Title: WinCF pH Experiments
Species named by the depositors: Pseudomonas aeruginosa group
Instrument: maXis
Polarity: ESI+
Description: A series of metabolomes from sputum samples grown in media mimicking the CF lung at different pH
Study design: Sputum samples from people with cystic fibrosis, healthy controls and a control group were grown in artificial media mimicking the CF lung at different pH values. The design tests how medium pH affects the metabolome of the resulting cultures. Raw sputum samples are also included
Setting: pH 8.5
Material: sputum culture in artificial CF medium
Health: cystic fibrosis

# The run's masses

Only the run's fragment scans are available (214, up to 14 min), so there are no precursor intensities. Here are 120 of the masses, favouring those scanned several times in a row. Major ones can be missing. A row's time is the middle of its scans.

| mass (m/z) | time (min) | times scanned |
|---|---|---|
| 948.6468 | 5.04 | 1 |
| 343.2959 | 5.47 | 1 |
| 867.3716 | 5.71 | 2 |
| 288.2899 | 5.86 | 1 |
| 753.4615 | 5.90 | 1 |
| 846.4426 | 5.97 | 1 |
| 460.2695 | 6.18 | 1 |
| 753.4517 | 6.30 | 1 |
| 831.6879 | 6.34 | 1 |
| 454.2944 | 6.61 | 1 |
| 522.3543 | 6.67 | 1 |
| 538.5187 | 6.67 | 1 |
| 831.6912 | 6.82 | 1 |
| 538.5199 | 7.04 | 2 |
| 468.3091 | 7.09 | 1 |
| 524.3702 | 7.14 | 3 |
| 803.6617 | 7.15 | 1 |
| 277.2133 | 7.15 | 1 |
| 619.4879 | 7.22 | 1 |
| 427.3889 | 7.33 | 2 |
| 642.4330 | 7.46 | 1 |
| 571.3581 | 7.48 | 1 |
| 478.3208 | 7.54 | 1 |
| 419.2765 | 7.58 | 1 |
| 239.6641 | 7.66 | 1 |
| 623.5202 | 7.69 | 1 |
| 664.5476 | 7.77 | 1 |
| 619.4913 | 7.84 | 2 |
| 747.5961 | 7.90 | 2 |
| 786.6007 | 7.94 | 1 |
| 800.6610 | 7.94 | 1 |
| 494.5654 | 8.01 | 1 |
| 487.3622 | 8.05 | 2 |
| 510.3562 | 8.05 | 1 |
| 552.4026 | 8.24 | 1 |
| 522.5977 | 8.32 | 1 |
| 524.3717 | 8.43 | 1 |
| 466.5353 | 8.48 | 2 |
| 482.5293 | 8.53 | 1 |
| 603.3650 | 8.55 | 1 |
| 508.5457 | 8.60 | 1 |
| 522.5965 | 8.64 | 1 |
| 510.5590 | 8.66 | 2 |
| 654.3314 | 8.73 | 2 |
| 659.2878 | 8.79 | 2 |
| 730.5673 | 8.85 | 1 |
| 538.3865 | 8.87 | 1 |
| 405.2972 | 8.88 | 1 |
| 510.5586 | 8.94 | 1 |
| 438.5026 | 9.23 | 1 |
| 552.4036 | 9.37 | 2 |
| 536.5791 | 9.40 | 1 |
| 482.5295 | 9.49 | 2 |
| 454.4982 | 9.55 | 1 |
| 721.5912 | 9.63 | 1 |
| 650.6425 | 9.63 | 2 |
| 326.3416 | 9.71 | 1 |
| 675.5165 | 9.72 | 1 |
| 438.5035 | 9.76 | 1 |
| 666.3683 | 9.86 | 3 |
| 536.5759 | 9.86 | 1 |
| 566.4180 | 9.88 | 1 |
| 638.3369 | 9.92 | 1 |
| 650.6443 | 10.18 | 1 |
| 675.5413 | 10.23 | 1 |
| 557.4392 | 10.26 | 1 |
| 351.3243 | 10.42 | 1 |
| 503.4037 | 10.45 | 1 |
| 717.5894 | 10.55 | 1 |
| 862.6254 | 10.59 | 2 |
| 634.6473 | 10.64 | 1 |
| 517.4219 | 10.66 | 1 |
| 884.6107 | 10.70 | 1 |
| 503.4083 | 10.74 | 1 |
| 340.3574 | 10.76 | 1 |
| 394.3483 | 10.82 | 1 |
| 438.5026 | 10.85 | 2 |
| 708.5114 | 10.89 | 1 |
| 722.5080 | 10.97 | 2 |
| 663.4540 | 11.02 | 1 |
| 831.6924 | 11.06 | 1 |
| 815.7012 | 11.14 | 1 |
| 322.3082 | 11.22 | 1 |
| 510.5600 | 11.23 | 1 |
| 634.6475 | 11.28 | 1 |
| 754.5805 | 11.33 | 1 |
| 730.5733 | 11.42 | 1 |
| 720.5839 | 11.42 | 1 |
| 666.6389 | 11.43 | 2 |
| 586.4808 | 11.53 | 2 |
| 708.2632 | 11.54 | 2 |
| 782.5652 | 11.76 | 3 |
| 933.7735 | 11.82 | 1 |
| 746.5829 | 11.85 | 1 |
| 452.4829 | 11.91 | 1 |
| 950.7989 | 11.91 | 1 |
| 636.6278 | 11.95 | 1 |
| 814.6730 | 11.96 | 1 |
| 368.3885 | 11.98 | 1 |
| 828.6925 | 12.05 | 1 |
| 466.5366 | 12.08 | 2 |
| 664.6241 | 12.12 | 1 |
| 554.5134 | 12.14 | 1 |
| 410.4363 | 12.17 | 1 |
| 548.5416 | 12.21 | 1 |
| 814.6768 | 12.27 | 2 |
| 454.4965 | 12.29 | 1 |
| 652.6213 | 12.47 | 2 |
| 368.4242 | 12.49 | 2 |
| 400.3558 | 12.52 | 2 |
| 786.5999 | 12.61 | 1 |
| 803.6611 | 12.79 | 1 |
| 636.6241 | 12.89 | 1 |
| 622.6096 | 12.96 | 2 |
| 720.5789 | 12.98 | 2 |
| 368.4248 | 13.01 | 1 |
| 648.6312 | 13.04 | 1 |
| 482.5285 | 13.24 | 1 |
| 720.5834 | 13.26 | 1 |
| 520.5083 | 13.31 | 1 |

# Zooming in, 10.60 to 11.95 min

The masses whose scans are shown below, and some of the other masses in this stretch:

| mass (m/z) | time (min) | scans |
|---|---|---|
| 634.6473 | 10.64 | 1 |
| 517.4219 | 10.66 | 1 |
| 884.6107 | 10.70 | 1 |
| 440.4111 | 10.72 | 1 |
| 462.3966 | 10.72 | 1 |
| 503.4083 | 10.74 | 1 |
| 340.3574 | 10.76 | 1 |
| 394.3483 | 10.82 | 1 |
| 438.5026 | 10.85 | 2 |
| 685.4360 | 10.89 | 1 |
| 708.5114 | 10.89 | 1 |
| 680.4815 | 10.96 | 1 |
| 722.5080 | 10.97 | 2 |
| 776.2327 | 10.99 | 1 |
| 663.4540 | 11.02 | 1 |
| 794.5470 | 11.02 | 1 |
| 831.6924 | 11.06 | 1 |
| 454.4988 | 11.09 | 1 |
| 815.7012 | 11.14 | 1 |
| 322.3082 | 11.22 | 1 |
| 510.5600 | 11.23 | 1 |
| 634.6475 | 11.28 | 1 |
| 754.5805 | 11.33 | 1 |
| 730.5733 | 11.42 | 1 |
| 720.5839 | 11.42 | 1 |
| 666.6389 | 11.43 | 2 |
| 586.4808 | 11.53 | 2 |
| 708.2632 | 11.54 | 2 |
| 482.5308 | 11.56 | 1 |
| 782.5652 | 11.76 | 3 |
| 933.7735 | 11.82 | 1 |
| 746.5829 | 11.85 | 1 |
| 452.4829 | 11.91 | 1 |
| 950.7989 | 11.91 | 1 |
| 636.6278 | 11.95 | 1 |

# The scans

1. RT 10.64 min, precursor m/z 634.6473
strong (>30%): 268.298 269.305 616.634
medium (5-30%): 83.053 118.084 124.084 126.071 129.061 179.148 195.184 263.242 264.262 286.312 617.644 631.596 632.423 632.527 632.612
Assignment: Ion formula probably C42H84NO2+. Some main peaks are unassigned, so the spectrum may be mixed.

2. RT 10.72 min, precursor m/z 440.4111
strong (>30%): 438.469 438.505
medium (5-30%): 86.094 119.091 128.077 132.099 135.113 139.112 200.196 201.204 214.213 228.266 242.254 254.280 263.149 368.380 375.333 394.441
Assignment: Ion formula probably C27H54NO3+. This scan alone may not settle the call. Some main peaks are unassigned, so the spectrum may be mixed.

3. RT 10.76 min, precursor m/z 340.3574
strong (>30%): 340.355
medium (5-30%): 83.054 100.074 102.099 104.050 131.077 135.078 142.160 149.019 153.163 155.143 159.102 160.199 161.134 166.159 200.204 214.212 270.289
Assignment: Ion formula probably C22H46NO+.

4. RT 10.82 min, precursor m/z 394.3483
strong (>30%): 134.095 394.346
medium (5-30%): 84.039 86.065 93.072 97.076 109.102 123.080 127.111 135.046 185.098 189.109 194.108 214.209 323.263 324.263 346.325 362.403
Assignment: The ion is C28H44N+. This scan alone may not settle the call.

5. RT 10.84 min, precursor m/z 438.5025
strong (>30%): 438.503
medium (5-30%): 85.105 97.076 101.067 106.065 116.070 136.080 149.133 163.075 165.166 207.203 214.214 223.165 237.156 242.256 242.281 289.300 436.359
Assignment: Ion formula probably C30H64N+. This scan alone may not settle the call.

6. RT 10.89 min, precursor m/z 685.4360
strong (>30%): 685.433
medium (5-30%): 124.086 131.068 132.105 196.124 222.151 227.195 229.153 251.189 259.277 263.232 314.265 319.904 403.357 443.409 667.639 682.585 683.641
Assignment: The ion is C42H63NaO4P+. This ion alone may not settle the call.

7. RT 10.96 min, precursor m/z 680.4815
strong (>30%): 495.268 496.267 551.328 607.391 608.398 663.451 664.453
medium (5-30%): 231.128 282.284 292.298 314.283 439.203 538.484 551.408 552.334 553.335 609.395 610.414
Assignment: [M+NH4]+ of C42H63O4P, probably Tris(2,4-di-tert-butylphenyl)phosphate, CC(C)(C)c1ccc(OP(=O)(Oc2ccc(C(C)(C)C)cc2C(C)(C)C)Oc2ccc(C(C)(C)C)cc2C(C)(C)C)c(C(C)(C)C)c1. Confidence 0.79. Likely class: Organic phosphoric acids and derivatives.
Assigned peaks:
- m/z 663.451 C42H64O4P+ (NH3 lost)
- m/z 607.391 C38H56O4P+ (C4H11N lost)
- m/z 551.328 C34H48O4P+
- m/z 495.268 C30H40O4P+
- m/z 439.203 C26H32O4P+
- m/z 314.283 C22H36N+
- m/z 292.298 C20H38N+
Chance of each structure for C42H63O4P [M+NH4]+:
- Tris(2,4-di-tert-butylphenyl)phosphate, CC(C)(C)c1ccc(OP(=O)(Oc2ccc(C(C)(C)C)cc2C(C)(C)C)Oc2ccc(C(C)(C)C)cc2C(C)(C)C)c(C(C)(C)C)c1 (79%)
- other (21%)

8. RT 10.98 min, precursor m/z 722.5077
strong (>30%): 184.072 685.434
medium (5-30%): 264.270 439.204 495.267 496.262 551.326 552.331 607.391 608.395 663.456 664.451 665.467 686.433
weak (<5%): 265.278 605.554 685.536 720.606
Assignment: Ion formula probably C41H73NO7P+. This scan alone may not settle the call. Some main peaks are unassigned, so the spectrum may be mixed.

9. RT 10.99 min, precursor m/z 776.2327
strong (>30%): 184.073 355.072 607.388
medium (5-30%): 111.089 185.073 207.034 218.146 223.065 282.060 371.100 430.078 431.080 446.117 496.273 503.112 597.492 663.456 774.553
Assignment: No confident match or formula.

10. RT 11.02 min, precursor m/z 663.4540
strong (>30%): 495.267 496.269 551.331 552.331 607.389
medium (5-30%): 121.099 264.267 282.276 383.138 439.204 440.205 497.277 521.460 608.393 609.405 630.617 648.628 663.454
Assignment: Appears at about the same time as scan 7, and the two masses fit one molecule, C42H63O4P, as [M+NH4]+ there and [M+H]+ here. [M+H]+ of C42H63O4P, probably Tris(2,4-di-tert-butylphenyl)phosphate, CC(C)(C)c1ccc(OP(=O)(Oc2ccc(C(C)(C)C)cc2C(C)(C)C)Oc2ccc(C(C)(C)C)cc2C(C)(C)C)c(C(C)(C)C)c1. Confidence 0.81. Likely class: Organic phosphoric acids and derivatives.
Assigned peaks:
- m/z 663.454 C42H64O4P+ (precursor)
- m/z 609.405 C38H58O4P+ (C4H6 lost)
- m/z 607.389 C38H56O4P+ (C4H8 lost)
- m/z 551.331 C34H48O4P+
- m/z 495.267 C30H40O4P+
- m/z 439.204 C26H32O4P+
Chance of each structure for C42H63O4P [M+H]+:
- Tris(2,4-di-tert-butylphenyl)phosphate, CC(C)(C)c1ccc(OP(=O)(Oc2ccc(C(C)(C)C)cc2C(C)(C)C)Oc2ccc(C(C)(C)C)cc2C(C)(C)C)c(C(C)(C)C)c1 (81%)
- other (19%)

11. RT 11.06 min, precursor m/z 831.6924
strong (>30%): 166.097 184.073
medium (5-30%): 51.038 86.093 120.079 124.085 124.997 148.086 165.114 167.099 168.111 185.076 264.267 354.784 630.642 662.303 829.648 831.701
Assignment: Ion formula probably C47H96N2O7P+.
Assigned peaks:
- m/z 831.701 C47H96N2O7P+ (precursor)
- m/z 264.267 C18H34N+
- m/z 165.114 C10H15NO+•
- m/z 124.997 C4HN2O3+

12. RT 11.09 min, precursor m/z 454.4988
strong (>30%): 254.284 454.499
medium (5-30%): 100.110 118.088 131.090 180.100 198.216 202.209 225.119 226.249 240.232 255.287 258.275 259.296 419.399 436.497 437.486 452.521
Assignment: Ion formula probably C30H64NO+.

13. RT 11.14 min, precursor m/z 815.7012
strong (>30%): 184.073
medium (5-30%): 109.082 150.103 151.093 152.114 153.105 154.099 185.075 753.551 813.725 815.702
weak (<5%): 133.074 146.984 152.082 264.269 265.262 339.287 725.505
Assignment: Ion C47H96N2O6P+, likely [M+H]+ of C47H95N2O6P; structure open. Confidence 0.93.
Assigned peaks:
- m/z 815.702 C47H96N2O6P+ (precursor)
- m/z 339.287 C21H39O3+
- m/z 265.262 C17H33N2+
- m/z 264.269 C18H34N+
- m/z 150.103 C10H14O+•
- m/z 146.984 C4H4O4P+

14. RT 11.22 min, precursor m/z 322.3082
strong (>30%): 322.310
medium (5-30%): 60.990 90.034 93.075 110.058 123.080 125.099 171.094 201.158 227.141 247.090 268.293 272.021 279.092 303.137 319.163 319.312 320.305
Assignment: Low-mass fragments fit 90.034 C6H4N+.

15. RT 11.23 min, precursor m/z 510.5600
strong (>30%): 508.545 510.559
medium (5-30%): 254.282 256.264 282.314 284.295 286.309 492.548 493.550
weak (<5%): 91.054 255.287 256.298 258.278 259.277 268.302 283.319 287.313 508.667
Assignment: The ion is C34H72NO+.

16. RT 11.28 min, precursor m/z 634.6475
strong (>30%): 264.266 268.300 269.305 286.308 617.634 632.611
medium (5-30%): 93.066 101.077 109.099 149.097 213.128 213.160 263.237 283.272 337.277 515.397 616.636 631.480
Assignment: Ion formula probably C42H84NO2+. This scan alone may not settle the call.

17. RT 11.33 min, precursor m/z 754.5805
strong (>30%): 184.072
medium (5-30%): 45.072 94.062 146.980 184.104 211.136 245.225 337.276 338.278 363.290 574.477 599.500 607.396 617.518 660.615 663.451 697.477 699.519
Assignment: No annotation.

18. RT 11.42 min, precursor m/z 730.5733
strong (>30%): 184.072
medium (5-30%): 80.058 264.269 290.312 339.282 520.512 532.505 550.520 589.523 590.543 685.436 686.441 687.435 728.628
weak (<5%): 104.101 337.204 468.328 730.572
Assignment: Ion formula probably C41H81NO7P+. Confidence 0.81. Likely class: Glycerophospholipids.
Assigned peaks:
- m/z 730.572 C41H81NO7P+ (precursor)
- m/z 550.520 C35H68NO3+
- m/z 532.505 C35H66NO2+
- m/z 264.269 C18H34N+

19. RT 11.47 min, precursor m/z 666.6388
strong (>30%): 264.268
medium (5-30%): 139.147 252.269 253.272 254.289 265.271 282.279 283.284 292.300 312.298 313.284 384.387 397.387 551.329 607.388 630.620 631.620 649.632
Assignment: Ion C42H84NO4+, likely [M+H]+ of C42H83NO4; structure open. Confidence 0.98. Likely class: Sphingolipids.
Assigned peaks:
- m/z 630.620 C42H80NO2+ (2 H2O lost)
- m/z 292.300 C20H38N+
- m/z 282.279 C18H36NO+
- m/z 264.268 C18H34N+
- m/z 252.269 C17H34N+
- m/z 139.147 C10H19+

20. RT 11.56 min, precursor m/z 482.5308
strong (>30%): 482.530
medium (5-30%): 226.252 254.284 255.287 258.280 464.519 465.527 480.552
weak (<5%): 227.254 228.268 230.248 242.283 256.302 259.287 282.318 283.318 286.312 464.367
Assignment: Ion C32H68NO+, likely [M+H]+ of C32H67NO; structure open. Confidence 0.83.
Assigned peaks:
- m/z 482.530 C32H68NO+ (precursor)
- m/z 464.519 C32H66N+ (H2O lost)
- m/z 286.312 C18H40NO+
- m/z 258.280 C16H36NO+
- m/z 254.284 C17H36N+
- m/z 242.283 C16H36N+
- m/z 230.248 C14H32NO+
- m/z 228.268 C15H34N+
- m/z 226.252 C15H32N+
Chance of each structure for C32H67NO [M+H]+:
- N-hexadecylhexadecan-1-amine oxide, CCCCCCCCCCCCCCCC[NH+]([O-])CCCCCCCCCCCCCCCC (26%)
- CCCCCCCCCCCCCCCCCC[NH+]([O-])CCCCCCCCCCCCCC (in silico) (5%)
- other (69%)

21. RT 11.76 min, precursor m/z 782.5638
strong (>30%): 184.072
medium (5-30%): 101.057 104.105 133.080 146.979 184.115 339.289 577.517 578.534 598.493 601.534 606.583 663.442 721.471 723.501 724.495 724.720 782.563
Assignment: Ion formula probably C44H81NO8P+. This scan alone may not settle the call.

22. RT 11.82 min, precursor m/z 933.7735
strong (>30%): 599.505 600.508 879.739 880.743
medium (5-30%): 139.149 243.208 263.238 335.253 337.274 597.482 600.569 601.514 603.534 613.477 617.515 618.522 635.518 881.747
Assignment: Ion formula probably C57H105O9+.
Assigned peaks:
- m/z 879.739 C57H99O6+ (3 H2O lost)
- m/z 617.515 C39H69O5+
- m/z 603.534 C39H71O4+
- m/z 601.514 C39H69O4+
- m/z 600.508 C39H68O4+•
- m/z 599.505 C39H67O4+
- m/z 337.274 C21H37O3+
- m/z 263.238 C18H31O+

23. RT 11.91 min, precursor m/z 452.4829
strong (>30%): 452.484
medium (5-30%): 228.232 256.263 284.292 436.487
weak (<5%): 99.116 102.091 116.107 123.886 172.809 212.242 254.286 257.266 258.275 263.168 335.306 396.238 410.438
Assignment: Ion formula probably C30H62NO+.

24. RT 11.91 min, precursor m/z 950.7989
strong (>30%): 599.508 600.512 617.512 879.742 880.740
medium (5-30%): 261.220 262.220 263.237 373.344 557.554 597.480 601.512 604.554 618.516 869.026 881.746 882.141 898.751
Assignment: Ion formula probably C57H108NO9+. Confidence 0.74.
Assigned peaks:
- m/z 898.751 C56H100NO7+
- m/z 880.740 C56H98NO6+
- m/z 879.742 C57H99O6+
- m/z 617.512 C39H69O5+
- m/z 604.554 C35H74NO6+
- m/z 600.512 C39H68O4+•
- m/z 557.554 C38H71NO+•
- m/z 373.344 C26H45O+
- m/z 263.237 C18H31O+
- m/z 261.220 C18H29O+

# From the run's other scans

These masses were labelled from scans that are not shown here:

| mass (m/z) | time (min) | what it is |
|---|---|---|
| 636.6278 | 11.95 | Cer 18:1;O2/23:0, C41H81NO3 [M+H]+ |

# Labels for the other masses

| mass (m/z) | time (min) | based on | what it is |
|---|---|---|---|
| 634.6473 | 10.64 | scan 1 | tentatively C42H84NO2+ (the spectrum may be mixed) |
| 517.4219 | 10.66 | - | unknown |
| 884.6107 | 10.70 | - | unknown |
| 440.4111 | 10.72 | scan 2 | tentatively C27H54NO3+ (the spectrum may be mixed) |
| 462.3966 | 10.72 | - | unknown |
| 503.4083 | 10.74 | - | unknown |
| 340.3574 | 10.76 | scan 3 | tentatively C22H46NO+ |
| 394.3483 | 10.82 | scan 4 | probably C28H44N+ |
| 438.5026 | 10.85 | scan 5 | tentatively C30H64N+ |
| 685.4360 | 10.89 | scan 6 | probably C42H63NaO4P+ |
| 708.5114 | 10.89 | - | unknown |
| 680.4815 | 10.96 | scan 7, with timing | probably [M+NH4]+ of the molecule that gives 663.4540 (likely Tris(2,4-di-tert-butylphenyl)phosphate), usually a lab contaminant |
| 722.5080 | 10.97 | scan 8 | tentatively C41H73NO7P+ (the spectrum may be mixed) |
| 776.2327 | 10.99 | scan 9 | unknown |
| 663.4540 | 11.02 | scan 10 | likely Tris(2,4-di-tert-butylphenyl)phosphate, C42H63O4P [M+H]+, usually a lab contaminant |
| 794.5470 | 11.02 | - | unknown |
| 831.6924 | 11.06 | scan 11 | tentatively C47H96N2O7P+ |
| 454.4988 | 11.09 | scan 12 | tentatively C30H64NO+ |
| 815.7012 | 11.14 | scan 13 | probably C47H95N2O6P [M+H]+ |
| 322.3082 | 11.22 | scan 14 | unknown |
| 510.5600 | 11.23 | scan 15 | probably C34H72NO+ |
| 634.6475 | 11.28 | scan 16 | tentatively C42H84NO2+ |
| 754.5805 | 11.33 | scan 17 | unknown |
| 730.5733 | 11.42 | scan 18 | tentatively C41H81NO7P+ |
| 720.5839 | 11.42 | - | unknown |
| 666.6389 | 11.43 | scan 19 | probably C42H83NO4 [M+H]+ |
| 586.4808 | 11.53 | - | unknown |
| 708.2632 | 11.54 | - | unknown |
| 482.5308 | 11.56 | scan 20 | probably C32H67NO [M+H]+ |
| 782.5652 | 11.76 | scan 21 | tentatively C44H81NO8P+ |
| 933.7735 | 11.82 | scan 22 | tentatively C57H105O9+ |
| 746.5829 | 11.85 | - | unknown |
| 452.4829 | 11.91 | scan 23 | tentatively C30H62NO+ |
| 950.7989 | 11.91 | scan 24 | tentatively C57H108NO9+ |

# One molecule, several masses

- At 11.02 min, 2 masses probably come from one molecule, likely Tris(2,4-di-tert-butylphenyl)phosphate (C42H63O4P), usually a lab contaminant: 663.4540 [M+H]+ and 680.4815 [M+NH4]+.